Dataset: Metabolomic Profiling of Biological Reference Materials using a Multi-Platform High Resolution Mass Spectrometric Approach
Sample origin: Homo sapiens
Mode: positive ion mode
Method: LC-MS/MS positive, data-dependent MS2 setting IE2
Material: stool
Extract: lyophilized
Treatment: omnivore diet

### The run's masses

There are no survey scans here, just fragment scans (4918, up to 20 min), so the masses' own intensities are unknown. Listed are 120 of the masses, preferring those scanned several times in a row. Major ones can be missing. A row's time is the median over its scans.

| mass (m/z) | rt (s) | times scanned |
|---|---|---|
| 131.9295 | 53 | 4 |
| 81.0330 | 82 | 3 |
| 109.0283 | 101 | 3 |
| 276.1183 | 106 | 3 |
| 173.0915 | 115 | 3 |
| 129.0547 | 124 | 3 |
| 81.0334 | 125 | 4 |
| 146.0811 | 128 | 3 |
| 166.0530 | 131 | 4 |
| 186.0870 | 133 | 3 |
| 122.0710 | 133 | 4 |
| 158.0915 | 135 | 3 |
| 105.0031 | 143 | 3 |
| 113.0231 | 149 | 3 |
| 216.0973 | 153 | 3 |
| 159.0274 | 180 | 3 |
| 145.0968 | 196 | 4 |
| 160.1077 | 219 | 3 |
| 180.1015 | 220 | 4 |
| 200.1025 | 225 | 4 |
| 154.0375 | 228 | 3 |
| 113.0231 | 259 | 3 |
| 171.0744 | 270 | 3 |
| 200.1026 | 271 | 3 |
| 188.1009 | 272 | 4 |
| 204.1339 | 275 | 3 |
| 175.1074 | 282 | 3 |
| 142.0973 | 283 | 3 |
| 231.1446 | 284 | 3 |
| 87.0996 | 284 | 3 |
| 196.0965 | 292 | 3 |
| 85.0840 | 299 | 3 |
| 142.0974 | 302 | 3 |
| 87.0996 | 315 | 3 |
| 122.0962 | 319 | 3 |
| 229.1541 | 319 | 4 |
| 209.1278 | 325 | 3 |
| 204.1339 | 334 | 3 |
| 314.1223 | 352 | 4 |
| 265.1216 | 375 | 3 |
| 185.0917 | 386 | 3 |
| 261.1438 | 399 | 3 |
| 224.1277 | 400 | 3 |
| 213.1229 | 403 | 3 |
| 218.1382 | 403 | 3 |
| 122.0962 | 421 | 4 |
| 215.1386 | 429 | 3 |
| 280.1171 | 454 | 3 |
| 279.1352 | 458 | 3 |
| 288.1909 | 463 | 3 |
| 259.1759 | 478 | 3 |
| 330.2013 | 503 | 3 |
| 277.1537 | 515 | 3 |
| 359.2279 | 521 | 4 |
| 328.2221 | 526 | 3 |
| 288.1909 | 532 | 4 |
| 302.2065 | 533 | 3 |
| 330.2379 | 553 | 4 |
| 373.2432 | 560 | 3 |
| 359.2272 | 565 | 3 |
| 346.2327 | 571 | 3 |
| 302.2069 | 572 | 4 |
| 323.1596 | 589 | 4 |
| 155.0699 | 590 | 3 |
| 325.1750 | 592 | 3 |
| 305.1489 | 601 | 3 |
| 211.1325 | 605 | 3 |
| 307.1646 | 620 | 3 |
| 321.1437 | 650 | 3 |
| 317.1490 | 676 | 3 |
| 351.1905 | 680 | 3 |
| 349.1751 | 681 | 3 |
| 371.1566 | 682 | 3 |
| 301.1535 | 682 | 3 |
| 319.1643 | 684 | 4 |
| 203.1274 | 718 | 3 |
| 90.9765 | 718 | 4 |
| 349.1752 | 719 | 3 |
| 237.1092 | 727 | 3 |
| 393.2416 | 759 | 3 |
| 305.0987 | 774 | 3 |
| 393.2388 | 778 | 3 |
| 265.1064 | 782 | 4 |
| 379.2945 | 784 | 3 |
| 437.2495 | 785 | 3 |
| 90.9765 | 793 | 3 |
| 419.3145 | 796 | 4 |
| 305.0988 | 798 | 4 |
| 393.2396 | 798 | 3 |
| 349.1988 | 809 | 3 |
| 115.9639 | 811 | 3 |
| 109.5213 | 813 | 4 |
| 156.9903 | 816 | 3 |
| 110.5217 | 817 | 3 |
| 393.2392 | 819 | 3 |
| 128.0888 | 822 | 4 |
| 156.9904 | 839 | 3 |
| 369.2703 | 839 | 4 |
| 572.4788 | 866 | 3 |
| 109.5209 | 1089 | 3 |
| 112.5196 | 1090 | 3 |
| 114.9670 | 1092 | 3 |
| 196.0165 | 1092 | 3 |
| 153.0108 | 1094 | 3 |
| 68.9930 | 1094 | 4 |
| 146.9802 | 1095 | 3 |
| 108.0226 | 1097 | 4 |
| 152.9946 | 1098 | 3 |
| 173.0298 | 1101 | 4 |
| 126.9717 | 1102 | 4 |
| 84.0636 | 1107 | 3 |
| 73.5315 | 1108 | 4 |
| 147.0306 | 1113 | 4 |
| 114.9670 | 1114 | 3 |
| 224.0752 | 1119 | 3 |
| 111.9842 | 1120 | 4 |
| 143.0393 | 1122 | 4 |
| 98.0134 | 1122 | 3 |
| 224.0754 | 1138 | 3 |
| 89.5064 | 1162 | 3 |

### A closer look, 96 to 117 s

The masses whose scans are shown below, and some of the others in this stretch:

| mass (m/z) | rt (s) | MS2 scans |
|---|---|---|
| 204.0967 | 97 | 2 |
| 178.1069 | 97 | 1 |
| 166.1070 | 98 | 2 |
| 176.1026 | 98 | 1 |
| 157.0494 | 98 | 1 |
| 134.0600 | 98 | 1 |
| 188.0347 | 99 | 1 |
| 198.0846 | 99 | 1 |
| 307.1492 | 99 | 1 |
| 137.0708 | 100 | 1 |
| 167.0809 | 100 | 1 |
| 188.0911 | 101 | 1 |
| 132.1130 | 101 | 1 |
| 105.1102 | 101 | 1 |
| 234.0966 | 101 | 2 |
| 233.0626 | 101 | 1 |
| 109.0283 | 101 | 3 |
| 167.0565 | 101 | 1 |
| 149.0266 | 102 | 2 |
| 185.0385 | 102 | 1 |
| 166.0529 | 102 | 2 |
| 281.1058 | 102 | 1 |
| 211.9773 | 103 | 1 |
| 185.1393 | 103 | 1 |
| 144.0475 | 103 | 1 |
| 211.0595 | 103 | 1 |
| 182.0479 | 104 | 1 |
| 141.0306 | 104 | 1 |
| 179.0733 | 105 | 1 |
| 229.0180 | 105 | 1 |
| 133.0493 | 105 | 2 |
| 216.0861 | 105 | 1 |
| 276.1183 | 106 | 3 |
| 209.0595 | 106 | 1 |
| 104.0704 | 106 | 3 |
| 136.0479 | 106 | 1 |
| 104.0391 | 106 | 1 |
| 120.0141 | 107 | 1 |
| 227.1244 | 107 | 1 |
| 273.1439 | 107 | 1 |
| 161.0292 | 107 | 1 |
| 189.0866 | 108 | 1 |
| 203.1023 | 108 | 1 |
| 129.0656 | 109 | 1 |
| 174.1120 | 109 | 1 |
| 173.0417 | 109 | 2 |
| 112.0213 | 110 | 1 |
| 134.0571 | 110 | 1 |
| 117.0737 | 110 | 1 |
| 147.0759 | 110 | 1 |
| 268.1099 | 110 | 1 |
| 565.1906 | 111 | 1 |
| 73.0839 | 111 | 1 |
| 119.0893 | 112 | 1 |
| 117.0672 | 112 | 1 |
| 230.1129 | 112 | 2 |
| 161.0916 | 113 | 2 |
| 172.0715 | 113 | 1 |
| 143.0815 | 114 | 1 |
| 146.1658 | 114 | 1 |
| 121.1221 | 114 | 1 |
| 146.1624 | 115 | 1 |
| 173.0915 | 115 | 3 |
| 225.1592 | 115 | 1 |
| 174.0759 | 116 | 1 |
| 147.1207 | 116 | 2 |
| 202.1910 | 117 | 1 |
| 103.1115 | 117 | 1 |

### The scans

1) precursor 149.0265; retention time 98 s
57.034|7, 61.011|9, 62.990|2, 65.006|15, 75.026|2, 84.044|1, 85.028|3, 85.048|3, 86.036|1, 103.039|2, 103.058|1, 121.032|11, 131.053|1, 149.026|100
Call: Peaks explained: 121.032 C4H9O2S+, 85.028 C4H5O2+, 65.006 CH5OS+, 62.990 CH3OS+, 61.011 C2H5S+, 57.034 C3H5O+. The ion is C5H9O3S+.

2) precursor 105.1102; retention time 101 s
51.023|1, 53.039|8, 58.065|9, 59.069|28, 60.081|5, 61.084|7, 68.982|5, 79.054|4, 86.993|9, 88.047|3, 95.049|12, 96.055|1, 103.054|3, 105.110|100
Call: Neutral losses: C2H6O to 59.069. The ion is C5H14NO+. The selected precursor is its M+1 isotope peak.

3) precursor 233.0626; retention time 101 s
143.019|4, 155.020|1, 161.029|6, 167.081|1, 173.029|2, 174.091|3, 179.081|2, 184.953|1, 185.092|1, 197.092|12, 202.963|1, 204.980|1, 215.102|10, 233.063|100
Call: Tentative composition C7H14NaO7+. Another ion of the same compound would help confirm this.

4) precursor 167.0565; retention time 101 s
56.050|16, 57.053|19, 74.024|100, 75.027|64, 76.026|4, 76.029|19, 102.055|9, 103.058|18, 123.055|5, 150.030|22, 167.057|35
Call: Neutral losses: NH3 to 150.030. [M+H]+ of C5H11NO3S, probably Methionine sulfoxide, C[S+]([O-])CCC(N)C(=O)O. The selected precursor is its M+1 isotope peak.

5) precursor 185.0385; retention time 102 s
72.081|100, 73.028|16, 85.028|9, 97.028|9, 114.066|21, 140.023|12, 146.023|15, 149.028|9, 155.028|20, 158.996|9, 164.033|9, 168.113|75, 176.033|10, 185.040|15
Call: Neutral losses: CH2O to 155.028. Small ions: 97.028 C5H5O2+, 85.028 C4H5O2+, 73.028 C3H5O2+.

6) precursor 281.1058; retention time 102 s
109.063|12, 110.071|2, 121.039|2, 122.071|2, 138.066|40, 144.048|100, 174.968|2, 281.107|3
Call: Formula candidates: C12H17N4O2S+, score 0.82. If right, neutral C12H16N4O2S, [M+H]+. Assuming C12H17N4O2S+: fragments: 144.048 C6H10NOS+, 138.066 C6H8N3O+.

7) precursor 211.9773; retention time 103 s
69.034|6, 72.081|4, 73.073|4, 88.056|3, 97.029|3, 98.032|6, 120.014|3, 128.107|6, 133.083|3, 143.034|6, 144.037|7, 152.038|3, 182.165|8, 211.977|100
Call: Tentative composition C6H7KNO3S+. Another ion of the same compound would help confirm this.

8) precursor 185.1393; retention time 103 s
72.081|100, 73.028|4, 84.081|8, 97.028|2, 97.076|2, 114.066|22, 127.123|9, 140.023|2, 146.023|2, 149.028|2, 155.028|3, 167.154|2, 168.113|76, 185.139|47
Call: Fragment formulas: 168.113 C8H14N3O+, 114.066 C4H8N3O+, 72.081 C4H10N+. Likely formula C8H16N4O ([M+H]+, ion C8H17N4O+).

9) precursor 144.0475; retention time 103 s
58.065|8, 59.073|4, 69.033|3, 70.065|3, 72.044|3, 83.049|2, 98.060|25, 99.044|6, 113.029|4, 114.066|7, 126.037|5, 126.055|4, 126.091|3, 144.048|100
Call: Assigned ions: 126.037 C6H8NS+, 98.060 C5H8NO+, 72.044 C3H6NO+, 70.065 C4H8N+, 69.033 C4H5O+, 58.065 C3H8N+. Likely formula C6H9NOS ([M+H]+, ion C6H10NOS+).

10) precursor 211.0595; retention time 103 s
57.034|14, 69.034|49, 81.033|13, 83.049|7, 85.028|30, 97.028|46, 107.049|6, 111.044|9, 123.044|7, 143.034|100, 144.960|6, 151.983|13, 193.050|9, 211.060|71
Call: Peaks explained: 143.034 C6H7O4+, 97.028 C5H5O2+, 85.028 C4H5O2+, 69.034 C4H5O+. The ion is C10H11O5+.

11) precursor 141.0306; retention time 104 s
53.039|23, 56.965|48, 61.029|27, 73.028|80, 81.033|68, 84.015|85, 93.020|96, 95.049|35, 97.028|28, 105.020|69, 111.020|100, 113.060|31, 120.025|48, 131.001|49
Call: Neutral losses: CH2O to 111.020. Small ions: 97.028 C5H5O2+, 73.028 C3H5O2+, 61.029 C2H5O2+, 53.039 C4H5+.

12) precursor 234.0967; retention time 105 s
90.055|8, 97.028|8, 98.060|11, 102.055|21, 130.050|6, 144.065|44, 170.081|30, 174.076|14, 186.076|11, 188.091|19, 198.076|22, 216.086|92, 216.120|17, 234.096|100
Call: Neutral losses: H2O to 216.086, 2 H2O to 198.076, CH2O2 + H2O to 170.081, C5H8O4 to 102.055. Peaks explained: 216.086 C9H14NO5+, 170.081 C8H12NO3+, 144.065 C6H10NO3+. [M+H-H2O]+ of C9H17NO7; a weak lead is CC(NC(C=O)C(O)C(O)C(O)CO)C(=O)O or something close to it.
Possible structures for C9H17NO7 [M+H-H2O]+ (probability):
  CC(NC(C=O)C(O)C(O)C(O)CO)C(=O)O: 0.35
  not listed: 0.65

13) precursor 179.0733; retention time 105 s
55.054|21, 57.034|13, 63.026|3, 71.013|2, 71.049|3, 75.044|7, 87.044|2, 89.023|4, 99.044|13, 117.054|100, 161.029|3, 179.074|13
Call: Assigned product ions: 117.054 C5H9O3+, 99.044 C5H7O2+, 89.023 C3H5O3+, 75.044 C3H7O2+, 57.034 C3H5O+, 55.054 C4H7+. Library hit: [S+](C)(C)CCC(O)CC(=O)[O-]; C7H14O3S; [M+H]+.

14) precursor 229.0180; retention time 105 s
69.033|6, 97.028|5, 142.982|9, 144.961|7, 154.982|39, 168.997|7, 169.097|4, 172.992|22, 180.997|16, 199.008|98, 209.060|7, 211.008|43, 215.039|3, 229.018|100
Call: Neutral losses: H2O to 211.008, CH2O to 199.008. Small ions: 97.028 C5H5O2+, 69.033 C4H5O+.

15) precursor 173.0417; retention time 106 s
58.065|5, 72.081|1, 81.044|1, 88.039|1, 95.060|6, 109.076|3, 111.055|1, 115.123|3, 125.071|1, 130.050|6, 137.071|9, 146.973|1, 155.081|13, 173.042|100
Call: Tentative composition C5H10NaO5+. Another ion of the same compound would help confirm this.

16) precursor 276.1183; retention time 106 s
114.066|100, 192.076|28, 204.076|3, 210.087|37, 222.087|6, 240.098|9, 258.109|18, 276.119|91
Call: Assigned product ions: 210.087 C9H12N3O3+, 192.076 C9H10N3O2+, 114.066 C4H8N3O+. The ion is C10H18N3O6+.

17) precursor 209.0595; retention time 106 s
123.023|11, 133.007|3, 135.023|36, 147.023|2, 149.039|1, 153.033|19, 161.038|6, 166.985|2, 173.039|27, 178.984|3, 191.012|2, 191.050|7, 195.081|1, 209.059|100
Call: Neutral losses: H2O to 191.050, 2 H2O to 173.039. Formula candidates: C14H9O2+, score 0.96.

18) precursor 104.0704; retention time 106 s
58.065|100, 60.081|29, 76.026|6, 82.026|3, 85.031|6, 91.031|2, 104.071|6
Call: Peaks explained: 60.081 C3H10N+, 58.065 C3H8N+. Likely formula C4H9NO2 ([M+H]+, ion C4H10NO2+). Likely class: Carboxylic acids and derivatives.

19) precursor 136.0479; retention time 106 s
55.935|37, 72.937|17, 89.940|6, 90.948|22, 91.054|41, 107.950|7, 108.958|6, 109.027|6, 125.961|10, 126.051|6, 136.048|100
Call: Reads as inorganic or metal-containing ion.

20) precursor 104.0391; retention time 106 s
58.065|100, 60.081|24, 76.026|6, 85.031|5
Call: Small ions: 58.065 C3H8N+.

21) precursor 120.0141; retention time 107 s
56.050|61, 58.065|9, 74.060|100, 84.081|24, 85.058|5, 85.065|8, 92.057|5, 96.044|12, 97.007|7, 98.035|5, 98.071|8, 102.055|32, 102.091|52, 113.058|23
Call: Unknown.

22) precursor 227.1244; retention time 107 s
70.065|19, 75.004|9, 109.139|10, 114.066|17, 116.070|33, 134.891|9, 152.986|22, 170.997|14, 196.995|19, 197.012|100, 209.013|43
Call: Tentative composition C8H15N6O2+. A better scan would help confirm this.

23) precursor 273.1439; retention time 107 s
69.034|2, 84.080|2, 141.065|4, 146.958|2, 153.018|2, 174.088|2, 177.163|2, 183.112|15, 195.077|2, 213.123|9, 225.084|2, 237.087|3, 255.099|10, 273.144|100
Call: Neutral losses: C2H4O2 to 213.123. Tentative composition C12H21N2O5+. Another ion of the same compound would help confirm this.

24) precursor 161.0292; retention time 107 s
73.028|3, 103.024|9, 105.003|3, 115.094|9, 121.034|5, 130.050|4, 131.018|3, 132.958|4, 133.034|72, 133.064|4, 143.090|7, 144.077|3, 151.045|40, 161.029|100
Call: Reads as magnesium adduct ion (MgC4H9O5+). A better scan would help confirm this.

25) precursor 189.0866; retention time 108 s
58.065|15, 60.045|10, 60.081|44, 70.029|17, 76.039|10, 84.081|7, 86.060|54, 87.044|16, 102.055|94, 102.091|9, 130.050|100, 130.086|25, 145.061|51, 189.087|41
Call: Likely formula C7H12N2O4 ([M+H]+, ion C7H13N2O4+).

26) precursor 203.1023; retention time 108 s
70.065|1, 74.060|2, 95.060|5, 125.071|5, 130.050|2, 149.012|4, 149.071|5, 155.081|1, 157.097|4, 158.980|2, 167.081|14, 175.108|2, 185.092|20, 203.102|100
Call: Peaks explained: 185.092 C8H13N2O3+, 167.081 C8H11N2O2+, 157.097 C7H13N2O2+, 149.071 C8H9N2O+, 125.071 C6H9N2O+, 95.060 C5H7N2+. The ion is C8H15N2O4+.

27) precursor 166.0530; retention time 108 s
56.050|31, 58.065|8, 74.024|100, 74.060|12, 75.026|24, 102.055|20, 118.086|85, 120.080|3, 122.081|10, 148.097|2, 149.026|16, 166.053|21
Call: Tentative: Methionine sulfoxide (C5H11NO3S, [M+H]+), CS(=O)CCC(N)C(=O)O, or a close isomer.

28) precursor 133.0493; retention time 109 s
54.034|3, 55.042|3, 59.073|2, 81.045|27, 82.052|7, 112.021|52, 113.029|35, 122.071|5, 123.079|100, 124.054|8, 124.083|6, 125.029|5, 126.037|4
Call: Tentative composition C5H9O4+. Some main peaks are unassigned, so the spectrum may be mixed.

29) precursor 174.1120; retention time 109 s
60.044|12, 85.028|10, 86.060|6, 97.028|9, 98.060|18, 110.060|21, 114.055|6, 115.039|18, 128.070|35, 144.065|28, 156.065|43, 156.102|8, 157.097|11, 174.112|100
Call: Neutral losses: H2O to 156.102, C2H6O to 128.070, C3H9N to 115.039. Fragment formulas: 144.065 C6H10NO3+, 128.070 C6H10NO2+, 115.039 C5H7O3+, 110.060 C6H8NO+, 98.060 C5H8NO+, 60.044 C2H6NO+. Tentative composition C8H16NO3+.

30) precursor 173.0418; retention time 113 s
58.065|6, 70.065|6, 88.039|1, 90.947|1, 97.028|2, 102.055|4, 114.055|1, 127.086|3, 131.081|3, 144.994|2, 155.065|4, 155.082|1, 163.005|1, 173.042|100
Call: No confident match or formula.

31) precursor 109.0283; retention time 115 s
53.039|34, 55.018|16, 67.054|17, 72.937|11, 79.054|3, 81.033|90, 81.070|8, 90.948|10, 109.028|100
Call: Fragment formulas: 81.033 C5H5O+, 53.039 C4H5+. The ion is C6H5O2+.
Possible structures (probability):
  1,4-benzoquinone, O=C1C=CC(=O)C=C1 as [M+H]+: 0.27
  5-Hydroxymethyl-2-furancarboxaldehyde, O=Cc1ccc(CO)o1 as [M+H-H2O]+: 0.10
  1,2-Benzoquinone, O=C1C=CC=CC1=O as [M+H]+: 0.06
  not listed: 0.57

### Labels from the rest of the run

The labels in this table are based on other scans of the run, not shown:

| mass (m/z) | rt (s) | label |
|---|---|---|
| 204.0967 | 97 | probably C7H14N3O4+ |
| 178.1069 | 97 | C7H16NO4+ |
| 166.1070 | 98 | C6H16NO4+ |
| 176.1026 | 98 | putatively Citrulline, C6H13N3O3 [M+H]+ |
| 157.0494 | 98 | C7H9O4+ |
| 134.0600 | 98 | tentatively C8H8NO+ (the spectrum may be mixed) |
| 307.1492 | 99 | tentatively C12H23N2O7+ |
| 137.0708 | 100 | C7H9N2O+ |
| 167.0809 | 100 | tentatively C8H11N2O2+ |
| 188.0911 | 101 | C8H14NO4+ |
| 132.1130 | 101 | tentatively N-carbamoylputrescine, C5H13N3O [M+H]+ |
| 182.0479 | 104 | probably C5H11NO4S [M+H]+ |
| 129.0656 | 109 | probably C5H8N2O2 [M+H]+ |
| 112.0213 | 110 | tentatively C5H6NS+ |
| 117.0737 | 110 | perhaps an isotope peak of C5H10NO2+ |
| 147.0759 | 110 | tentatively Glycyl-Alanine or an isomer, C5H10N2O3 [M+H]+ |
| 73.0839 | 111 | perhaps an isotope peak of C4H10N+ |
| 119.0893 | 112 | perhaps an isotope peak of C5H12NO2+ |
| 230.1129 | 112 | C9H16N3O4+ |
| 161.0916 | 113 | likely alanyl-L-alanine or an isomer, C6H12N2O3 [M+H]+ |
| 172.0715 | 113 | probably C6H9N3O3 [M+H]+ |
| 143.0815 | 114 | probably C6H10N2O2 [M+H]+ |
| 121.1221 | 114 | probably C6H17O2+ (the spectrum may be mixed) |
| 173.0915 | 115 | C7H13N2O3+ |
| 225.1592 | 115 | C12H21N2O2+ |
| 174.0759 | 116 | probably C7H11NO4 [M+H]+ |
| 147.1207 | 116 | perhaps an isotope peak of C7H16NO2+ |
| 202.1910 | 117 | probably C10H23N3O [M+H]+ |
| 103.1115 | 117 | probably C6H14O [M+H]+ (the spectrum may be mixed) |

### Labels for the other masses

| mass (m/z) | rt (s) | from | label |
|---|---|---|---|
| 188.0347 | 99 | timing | probably [M+Na]+ of the molecule that gives 166.0529 (tentatively Methionine sulfoxide or an isomer) |
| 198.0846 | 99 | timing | probably [M+Na]+ of the molecule that gives 176.1026 (putatively Citrulline) |
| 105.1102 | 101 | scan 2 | perhaps an isotope peak of C5H14NO+ |
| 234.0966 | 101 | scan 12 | tentatively CC(NC(C=O)C(O)C(O)C(O)CO)C(=O)O or an isomer, C9H17NO7 [M+H-H2O]+ |
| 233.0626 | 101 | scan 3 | tentatively C7H14NaO7+ |
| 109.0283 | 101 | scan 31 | C6H5O2+ |
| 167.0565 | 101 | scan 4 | perhaps an isotope peak of C5H12NO3S+ |
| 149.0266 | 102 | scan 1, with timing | probably [M+H-NH3]+ of the molecule that gives 166.0529 (tentatively Methionine sulfoxide or an isomer) |
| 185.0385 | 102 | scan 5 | not assigned |
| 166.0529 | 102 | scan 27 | tentatively Methionine sulfoxide or an isomer, C5H11NO3S [M+H]+ |
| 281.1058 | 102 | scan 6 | not assigned |
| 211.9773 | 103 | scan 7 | tentatively C6H7KNO3S+ |
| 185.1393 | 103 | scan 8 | probably C8H16N4O [M+H]+ |
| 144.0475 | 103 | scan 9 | probably C6H9NOS [M+H]+ |
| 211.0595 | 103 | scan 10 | C10H11O5+ |
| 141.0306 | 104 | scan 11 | not assigned |
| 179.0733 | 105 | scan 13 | putatively C[S+](C)CCC(O)CC(=O)[O-], C7H14O3S [M+H]+ |
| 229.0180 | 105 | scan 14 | not assigned |
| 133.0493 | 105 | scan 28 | tentatively C5H9O4+ (the spectrum may be mixed) |
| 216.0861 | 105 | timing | probably [M+H-2H2O]+ of the molecule that gives 234.0966 (tentatively CC(NC(C=O)C(O)C(O)C(O)CO)C(=O)O or an isomer) |
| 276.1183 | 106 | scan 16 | C10H18N3O6+ |
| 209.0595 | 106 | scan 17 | not assigned |
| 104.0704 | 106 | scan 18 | probably C4H9NO2 [M+H]+ |
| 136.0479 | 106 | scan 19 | probably an inorganic or metal-containing ion |
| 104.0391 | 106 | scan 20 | not assigned |
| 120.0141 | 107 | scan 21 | not assigned |
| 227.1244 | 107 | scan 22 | tentatively C8H15N6O2+ |
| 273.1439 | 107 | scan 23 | tentatively C12H21N2O5+ |
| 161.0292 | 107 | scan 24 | probably a magnesium adduct ion |
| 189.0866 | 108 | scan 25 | probably C7H12N2O4 [M+H]+ |
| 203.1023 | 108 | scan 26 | C8H15N2O4+ |
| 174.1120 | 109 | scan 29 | tentatively C8H16NO3+ |
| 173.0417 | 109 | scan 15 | tentatively C5H10NaO5+ |
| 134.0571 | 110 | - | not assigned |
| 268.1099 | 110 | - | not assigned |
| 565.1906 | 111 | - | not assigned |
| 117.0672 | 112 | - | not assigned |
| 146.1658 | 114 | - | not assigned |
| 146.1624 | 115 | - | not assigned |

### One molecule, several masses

- At 98 s, 2 masses probably come from one molecule, putatively Citrulline (C6H13N3O3): 176.1026 [M+H]+ and 198.0846 [M+Na]+.
- At 101 s, 2 masses probably come from one molecule, tentatively CC(NC(C=O)C(O)C(O)C(O)CO)C(=O)O or an isomer (C9H17NO7): 234.0966 [M+H-H2O]+ and 216.0861 [M+H-2H2O]+.
- At 102 s, 3 masses probably come from one molecule, tentatively Methionine sulfoxide or an isomer (C5H11NO3S): 166.0529 [M+H]+, 188.0347 [M+Na]+ and 149.0266 [M+H-NH3]+.